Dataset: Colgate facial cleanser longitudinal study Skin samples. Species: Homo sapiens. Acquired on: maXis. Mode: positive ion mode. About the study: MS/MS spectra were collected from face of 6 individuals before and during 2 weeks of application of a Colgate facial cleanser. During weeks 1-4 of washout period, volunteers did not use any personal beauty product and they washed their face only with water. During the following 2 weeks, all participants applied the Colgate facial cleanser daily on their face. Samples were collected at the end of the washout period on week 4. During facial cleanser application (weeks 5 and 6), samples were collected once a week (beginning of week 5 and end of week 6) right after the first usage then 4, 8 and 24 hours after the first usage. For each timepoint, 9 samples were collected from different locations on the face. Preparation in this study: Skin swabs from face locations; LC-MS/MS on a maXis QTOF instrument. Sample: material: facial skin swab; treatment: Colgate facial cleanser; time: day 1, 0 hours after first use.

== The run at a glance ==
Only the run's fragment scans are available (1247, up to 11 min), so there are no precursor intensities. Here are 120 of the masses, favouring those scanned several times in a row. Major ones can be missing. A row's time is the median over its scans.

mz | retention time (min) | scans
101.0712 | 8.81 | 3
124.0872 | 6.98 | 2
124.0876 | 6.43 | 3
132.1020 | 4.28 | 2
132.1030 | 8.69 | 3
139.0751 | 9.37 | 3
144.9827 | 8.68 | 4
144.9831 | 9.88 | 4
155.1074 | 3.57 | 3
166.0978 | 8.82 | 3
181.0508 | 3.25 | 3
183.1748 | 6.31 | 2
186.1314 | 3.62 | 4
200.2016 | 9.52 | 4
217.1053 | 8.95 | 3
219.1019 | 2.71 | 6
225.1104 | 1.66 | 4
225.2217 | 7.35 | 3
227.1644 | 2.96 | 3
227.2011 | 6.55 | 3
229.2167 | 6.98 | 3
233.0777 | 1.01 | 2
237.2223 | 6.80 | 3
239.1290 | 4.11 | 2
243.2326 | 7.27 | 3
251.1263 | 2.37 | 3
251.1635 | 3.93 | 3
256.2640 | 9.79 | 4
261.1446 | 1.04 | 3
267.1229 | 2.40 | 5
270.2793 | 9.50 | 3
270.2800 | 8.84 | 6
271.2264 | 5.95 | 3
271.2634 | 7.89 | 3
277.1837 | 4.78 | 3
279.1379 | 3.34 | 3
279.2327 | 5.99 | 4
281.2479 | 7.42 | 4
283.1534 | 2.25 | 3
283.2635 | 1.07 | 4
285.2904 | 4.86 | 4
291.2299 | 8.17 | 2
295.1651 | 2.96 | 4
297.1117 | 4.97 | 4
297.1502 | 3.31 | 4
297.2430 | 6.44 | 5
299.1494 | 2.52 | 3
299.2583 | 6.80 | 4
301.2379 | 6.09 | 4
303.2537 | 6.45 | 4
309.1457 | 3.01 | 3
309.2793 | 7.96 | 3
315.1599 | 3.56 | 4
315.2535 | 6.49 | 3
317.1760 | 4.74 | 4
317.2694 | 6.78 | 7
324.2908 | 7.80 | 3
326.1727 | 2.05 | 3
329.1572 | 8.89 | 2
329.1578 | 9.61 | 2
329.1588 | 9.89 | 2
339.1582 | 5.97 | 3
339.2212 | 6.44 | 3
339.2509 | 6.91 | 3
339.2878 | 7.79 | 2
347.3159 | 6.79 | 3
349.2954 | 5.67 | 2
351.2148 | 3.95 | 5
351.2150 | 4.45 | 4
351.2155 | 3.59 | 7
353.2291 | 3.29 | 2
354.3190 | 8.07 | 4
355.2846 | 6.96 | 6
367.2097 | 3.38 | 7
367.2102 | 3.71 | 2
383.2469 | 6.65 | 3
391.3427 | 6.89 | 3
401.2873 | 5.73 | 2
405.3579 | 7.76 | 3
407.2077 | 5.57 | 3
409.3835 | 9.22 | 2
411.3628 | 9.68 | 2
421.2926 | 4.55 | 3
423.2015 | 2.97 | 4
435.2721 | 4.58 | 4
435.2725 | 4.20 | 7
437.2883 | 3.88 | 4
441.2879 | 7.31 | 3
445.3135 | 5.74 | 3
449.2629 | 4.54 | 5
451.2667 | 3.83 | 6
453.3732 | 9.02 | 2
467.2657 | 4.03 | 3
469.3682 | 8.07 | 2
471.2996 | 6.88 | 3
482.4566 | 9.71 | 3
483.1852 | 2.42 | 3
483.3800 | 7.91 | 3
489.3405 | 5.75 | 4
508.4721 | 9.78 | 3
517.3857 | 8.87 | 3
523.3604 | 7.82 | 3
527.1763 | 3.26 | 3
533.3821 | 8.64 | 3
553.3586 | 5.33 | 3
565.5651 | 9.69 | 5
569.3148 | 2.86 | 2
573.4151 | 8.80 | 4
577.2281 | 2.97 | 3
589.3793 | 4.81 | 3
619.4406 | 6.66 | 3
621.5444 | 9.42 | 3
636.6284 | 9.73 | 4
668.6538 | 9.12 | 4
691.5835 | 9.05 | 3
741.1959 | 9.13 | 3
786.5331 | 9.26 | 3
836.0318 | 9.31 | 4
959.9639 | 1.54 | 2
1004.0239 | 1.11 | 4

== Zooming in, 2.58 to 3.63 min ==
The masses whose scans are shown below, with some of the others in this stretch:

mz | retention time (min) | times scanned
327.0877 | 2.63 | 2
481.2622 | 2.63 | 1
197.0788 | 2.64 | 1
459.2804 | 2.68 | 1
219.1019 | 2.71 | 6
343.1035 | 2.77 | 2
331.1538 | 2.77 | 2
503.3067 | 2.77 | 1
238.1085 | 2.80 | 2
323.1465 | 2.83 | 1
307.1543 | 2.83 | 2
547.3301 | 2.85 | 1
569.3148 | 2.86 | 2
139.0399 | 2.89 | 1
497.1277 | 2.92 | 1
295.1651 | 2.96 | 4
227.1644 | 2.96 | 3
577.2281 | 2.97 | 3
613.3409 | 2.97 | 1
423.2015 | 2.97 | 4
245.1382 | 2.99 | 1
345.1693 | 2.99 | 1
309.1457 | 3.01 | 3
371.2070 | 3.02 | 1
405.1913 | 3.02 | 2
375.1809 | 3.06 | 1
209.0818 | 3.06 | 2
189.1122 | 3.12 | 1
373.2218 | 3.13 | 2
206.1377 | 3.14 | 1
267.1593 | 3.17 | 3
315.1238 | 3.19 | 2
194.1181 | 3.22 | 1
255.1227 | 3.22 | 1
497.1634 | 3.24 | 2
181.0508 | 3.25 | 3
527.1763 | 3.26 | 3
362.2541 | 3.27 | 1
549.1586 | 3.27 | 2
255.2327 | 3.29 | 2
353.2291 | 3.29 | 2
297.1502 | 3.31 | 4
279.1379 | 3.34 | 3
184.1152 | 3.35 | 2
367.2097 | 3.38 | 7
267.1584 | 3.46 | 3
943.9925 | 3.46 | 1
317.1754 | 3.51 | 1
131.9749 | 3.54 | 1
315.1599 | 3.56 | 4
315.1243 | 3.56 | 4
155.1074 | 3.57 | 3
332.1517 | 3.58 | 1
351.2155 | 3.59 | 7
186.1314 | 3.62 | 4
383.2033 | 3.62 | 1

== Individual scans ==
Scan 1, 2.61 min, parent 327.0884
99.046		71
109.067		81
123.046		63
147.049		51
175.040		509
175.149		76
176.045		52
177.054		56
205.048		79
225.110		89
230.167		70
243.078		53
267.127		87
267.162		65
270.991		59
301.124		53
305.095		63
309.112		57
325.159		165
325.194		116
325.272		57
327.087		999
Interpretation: Ion formula probably C18H15O6+. This scan alone may not settle the call.

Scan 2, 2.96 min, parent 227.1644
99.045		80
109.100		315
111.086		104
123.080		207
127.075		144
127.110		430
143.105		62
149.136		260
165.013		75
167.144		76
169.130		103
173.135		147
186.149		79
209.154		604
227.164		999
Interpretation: Likely formula C13H22O3 ([M+H]+, ion C13H23O3+).
Annotated peaks: 99.045 C5H7O2+; 109.100 C8H13+; 123.080 C8H11O+; 127.075 C7H11O2+; 143.105 C8H15O2+ loss of C5H8O; 167.144 C11H19O+ loss of C2H4O2; 209.154 C13H21O2+ loss of H2O; 227.164 precursor
Candidates for C13H22O3 [M+H]+, with the chance of each: 6,6-dimethyl-2,5,10-undecanetrione, CC(=O)CCCC(C)(C)C(=O)CCC(C)=O (0.24); not listed (0.76)

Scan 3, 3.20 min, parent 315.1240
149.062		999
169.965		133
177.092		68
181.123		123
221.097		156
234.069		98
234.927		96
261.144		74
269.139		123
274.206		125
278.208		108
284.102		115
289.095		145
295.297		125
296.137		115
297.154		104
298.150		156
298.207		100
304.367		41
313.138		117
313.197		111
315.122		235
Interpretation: Ion formula C18H19O5+; adduct and structure open. This scan alone may not settle the call. Much of the strong signal is not assigned to this ion.

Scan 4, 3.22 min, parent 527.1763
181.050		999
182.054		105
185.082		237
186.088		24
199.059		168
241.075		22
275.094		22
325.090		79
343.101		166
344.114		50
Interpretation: Tentatively COc1cc(C(=O)OCC2OC(Oc3cc(OC)c(OC)c(OC)c3)C(O)C(O)C2O)cc(OC)c1O or a related isomer (C24H30O13, [M+H]+). Likely class: Tannins.
Annotated peaks: 181.050 C9H9O4+; 199.059 C9H11O5+; 325.090 C15H17O8+; 343.101 C15H19O9+
Candidates for C24H30O13 [M+H]+, with the chance of each: COc1cc(C(=O)OCC2OC(Oc3cc(OC)c(OC)c(OC)c3)C(O)C(O)C2O)cc(OC)c1O (0.12); COc1cc(OC)c(OC2OC(COC(=O)c3cc(OC)c(O)c(OC)c3)C(O)C(O)C2O)c(OC)c1 (in silico) (0.04); not listed (0.84)

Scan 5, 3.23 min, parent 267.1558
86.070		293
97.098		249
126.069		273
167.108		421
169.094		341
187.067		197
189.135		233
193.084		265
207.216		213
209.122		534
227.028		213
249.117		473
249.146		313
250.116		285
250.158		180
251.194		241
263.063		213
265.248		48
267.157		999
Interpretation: Ion formula probably C13H24NaO4+. This scan alone may not settle the call. Much of the strong signal is not assigned to this ion.

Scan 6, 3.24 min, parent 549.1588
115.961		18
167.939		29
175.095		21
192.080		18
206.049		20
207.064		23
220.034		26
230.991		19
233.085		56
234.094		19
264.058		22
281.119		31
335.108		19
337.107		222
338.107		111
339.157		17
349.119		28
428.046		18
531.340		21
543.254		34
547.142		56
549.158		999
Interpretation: Appears at about the same time as scan 4, and together they fit one molecule, C24H30O13, as [M+H]+ there and [M+Na]+ here. That would make the ion C24H30NaO13+.
Annotated peaks: 175.095 C8H15O4+; 335.108 C15H20NaO7+; 337.107 C18H18NaO5+; 549.158 precursor

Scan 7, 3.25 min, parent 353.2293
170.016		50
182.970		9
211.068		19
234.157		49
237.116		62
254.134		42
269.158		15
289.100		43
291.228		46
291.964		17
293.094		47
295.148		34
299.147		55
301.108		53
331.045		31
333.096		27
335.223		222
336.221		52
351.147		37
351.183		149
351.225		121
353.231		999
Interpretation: Ion formula probably C20H33O5+. This scan alone may not settle the call.

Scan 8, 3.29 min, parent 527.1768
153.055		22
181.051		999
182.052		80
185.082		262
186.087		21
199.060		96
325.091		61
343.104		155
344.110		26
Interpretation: Tentatively COc1cc(C(=O)OCC2OC(Oc3cc(OC)c(OC)c(OC)c3)C(O)C(O)C2O)cc(OC)c1O or a related isomer (C24H30O13, [M+H]+). Likely class: Tannins.
Annotated peaks: 181.051 C9H9O4+; 185.082 C9H13O4+; 199.060 C9H11O5+; 325.091 C15H17O8+; 343.104 C15H19O9+
Candidates for C24H30O13 [M+H]+, with the chance of each: COc1cc(C(=O)OCC2OC(Oc3cc(OC)c(OC)c(OC)c3)C(O)C(O)C2O)cc(OC)c1O (0.12); COc1cc(OC)c(OC2OC(COC(=O)c3cc(OC)c(O)c(OC)c3)C(O)C(O)C2O)c(OC)c1 (in silico) (0.04); not listed (0.84)

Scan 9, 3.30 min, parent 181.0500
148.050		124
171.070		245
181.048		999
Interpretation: Ion formula C9H9O4+; adduct and structure open. This scan alone may not settle the call.

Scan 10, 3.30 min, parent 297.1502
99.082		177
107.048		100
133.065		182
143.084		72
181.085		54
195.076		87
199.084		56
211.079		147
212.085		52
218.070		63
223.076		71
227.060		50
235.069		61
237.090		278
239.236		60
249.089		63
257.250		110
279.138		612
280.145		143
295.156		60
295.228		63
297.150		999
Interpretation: Likely formula C19H20O3 ([M+H]+, ion C19H21O3+). This scan alone may not settle the call.
Annotated peaks: 107.048 C7H7O+; 133.065 C9H9O+; 181.085 C10H13O3+; 223.076 C15H11O2+ loss of C4H10O; 237.090 C16H13O2+ loss of C3H8O; 249.089 C17H13O2+; 279.138 C19H19O2+ loss of H2O; 297.150 precursor

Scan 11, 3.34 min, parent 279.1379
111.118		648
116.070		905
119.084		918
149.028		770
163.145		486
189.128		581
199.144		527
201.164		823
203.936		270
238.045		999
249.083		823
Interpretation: Ion formula probably C19H19O2+. This scan alone may not settle the call.

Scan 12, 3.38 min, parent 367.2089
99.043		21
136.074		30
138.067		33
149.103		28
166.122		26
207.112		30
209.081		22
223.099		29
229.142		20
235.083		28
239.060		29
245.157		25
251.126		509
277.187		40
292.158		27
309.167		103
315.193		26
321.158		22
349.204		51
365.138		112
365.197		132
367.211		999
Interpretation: Ion formula probably C18H32NaO6+.
Annotated peaks: 99.043 C5H7O2+; 251.126 C12H20NaO4+; 367.211 precursor

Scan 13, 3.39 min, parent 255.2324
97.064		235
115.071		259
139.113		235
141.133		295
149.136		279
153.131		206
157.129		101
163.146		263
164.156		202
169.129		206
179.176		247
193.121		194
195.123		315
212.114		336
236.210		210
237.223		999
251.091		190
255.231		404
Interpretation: Likely formula C16H30O2 ([M+H]+, ion C16H31O2+). Much of the strong signal is not assigned to this ion.

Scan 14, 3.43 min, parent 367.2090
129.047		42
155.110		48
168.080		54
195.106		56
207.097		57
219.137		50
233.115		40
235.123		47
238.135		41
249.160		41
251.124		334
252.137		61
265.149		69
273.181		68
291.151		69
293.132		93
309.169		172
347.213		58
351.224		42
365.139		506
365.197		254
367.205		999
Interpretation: Ion formula probably C18H32NaO6+. This scan alone may not settle the call.

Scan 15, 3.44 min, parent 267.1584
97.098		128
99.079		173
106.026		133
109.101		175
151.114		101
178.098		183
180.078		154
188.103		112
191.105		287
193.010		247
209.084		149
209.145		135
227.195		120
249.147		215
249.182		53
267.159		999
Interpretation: Likely formula C15H22O4 ([M+H]+, ion C15H23O4+).

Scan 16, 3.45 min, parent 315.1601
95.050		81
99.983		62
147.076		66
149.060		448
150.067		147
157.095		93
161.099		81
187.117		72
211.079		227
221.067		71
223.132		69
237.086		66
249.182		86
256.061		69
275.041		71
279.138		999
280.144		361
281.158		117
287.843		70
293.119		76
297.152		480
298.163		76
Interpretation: Ion formula probably C19H23O4+.
Annotated peaks: 149.060 C9H9O2+; 223.132 C13H19O3+ loss of C6H4O; 279.138 C19H19O2+ loss of 2 H2O

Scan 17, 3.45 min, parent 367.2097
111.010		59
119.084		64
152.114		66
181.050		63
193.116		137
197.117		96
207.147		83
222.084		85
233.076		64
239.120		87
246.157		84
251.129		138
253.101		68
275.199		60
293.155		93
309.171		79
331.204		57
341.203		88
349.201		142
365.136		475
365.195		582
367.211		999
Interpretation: Ion formula probably C18H32NaO6+. This scan alone may not settle the call.

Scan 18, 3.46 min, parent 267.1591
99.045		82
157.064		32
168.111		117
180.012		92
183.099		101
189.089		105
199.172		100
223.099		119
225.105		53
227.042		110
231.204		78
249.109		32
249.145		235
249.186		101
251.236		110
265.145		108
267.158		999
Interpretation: Ion formula C15H23O4+; adduct and structure open. This scan alone may not settle the call.

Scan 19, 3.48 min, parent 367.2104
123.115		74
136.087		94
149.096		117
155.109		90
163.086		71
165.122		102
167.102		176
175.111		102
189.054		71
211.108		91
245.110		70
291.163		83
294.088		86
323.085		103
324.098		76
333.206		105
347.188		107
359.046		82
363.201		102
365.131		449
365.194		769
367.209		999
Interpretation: Ion formula probably C18H32NaO6+. This scan alone may not settle the call.

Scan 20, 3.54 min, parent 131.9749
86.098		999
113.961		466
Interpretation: Reads as iron adduct ion (FeC2H6NO2+).

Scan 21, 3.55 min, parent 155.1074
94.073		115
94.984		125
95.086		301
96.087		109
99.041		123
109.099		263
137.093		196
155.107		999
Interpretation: Ion formula probably C9H15O2+. This scan alone may not settle the call.

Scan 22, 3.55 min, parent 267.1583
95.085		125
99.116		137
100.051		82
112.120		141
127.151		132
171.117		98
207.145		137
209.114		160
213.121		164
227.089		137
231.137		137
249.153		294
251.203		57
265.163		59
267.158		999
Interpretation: Ion formula probably C15H23O4+.

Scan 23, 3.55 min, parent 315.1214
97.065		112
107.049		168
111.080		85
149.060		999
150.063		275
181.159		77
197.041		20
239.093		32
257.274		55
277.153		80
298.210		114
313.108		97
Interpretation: Likely formula C18H18O5 ([M+H]+, ion C18H19O5+).
Annotated peaks: 97.065 C6H9O+; 107.049 C7H7O+; 111.080 C7H11O+; 149.060 C9H9O2+

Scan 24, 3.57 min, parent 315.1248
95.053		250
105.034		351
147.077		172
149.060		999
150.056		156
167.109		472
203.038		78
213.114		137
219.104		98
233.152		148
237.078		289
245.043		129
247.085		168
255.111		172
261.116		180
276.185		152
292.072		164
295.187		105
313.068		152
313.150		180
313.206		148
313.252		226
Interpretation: Ion formula C18H19O5+; adduct and structure open. This scan alone may not settle the call. Much of the strong signal is not assigned to this ion.

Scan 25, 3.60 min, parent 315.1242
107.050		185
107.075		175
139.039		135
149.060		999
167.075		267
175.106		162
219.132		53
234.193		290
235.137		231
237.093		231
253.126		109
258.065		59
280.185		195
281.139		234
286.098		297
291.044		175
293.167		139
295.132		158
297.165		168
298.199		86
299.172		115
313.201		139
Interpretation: Ion formula probably C18H19O5+. This scan alone may not settle the call. Much of the strong signal is not assigned to this ion.

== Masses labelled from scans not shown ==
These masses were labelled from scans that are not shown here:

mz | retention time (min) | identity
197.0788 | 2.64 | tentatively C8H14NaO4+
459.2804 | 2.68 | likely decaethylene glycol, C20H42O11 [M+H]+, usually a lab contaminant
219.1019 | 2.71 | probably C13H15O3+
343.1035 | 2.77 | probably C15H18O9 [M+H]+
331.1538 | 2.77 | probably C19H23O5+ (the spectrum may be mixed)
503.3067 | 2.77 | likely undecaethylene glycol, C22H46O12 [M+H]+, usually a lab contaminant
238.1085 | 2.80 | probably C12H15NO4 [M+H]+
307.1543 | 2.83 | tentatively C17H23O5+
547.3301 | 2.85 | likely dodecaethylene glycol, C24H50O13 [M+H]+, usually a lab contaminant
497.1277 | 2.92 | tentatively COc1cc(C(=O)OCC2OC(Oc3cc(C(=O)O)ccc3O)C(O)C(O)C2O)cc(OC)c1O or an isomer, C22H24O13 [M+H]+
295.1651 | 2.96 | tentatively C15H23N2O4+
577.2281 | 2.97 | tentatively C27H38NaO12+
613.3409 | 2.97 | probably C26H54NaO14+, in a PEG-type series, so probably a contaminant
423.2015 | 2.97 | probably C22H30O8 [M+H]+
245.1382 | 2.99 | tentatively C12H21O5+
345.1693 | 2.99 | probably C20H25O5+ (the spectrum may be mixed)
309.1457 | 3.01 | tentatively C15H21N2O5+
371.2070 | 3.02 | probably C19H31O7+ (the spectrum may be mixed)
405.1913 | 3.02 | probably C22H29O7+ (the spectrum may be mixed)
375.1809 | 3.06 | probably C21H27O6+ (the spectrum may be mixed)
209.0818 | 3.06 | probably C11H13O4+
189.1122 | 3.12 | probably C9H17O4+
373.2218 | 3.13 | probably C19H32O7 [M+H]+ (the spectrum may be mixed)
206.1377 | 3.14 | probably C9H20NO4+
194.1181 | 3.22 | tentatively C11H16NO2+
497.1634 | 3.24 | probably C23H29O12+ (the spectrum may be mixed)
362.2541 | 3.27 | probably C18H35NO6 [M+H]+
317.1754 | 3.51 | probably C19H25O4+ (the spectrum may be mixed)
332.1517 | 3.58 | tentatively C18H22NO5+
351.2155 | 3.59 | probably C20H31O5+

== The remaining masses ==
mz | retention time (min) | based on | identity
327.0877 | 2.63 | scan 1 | tentatively C18H15O6+
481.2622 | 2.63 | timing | probably [M+Na]+ of the molecule that gives 459.2804 (likely decaethylene glycol), usually a lab contaminant
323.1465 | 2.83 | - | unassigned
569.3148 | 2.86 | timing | probably [M+Na]+ of the molecule that gives 547.3301 (likely dodecaethylene glycol), usually a lab contaminant
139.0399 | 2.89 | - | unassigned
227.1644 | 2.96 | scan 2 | probably C13H22O3 [M+H]+
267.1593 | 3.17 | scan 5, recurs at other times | tentatively C13H24NaO4+ (the spectrum may be mixed) (perhaps background, or a peak's tail)
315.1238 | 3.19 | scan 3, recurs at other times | probably C18H19O5+ (the spectrum may be mixed) (perhaps background, or a peak's tail)
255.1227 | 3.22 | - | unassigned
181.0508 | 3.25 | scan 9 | probably C9H9O4+
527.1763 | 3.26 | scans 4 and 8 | tentatively COc1cc(C(=O)OCC2OC(Oc3cc(OC)c(OC)c(OC)c3)C(O)C(O)C2O)cc(OC)c1O or an isomer, C24H30O13 [M+H]+
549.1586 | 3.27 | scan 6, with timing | probably [M+Na]+ of the molecule that gives 527.1763 (C24H30O13)
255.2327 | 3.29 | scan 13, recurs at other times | probably C16H30O2 [M+H]+ (the spectrum may be mixed) (perhaps background, or a peak's tail)
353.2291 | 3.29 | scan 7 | tentatively C20H33O5+
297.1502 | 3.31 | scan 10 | probably C19H20O3 [M+H]+
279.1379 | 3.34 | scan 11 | tentatively C19H19O2+
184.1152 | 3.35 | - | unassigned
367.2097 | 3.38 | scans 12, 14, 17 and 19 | tentatively C18H32NaO6+
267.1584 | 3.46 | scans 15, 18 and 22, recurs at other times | probably C15H22O4 [M+H]+ (perhaps background, or a peak's tail)
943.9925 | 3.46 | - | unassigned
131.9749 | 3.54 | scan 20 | probably an iron adduct ion
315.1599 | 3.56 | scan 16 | tentatively C19H23O4+
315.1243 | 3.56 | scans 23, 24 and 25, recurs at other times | probably C18H18O5 [M+H]+ (perhaps background, or a peak's tail)
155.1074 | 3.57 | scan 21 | tentatively C9H15O2+
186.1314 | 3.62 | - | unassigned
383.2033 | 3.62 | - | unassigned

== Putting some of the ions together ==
- At 2.68 min, 2 masses probably come from one molecule, likely decaethylene glycol (C20H42O11), usually a lab contaminant: 459.2804 [M+H]+ and 481.2622 [M+Na]+.
- At 2.85 min, 2 masses probably come from one molecule, likely dodecaethylene glycol (C24H50O13), usually a lab contaminant: 547.3301 [M+H]+ and 569.3148 [M+Na]+.
- At 3.26 min, 2 masses probably come from one molecule, tentatively COc1cc(C(=O)OCC2OC(Oc3cc(OC)c(OC)c(OC)c3)C(O)C(O)C2O)cc(OC)c1O or an isomer (C24H30O13): 527.1763 [M+H]+ and 549.1586 [M+Na]+.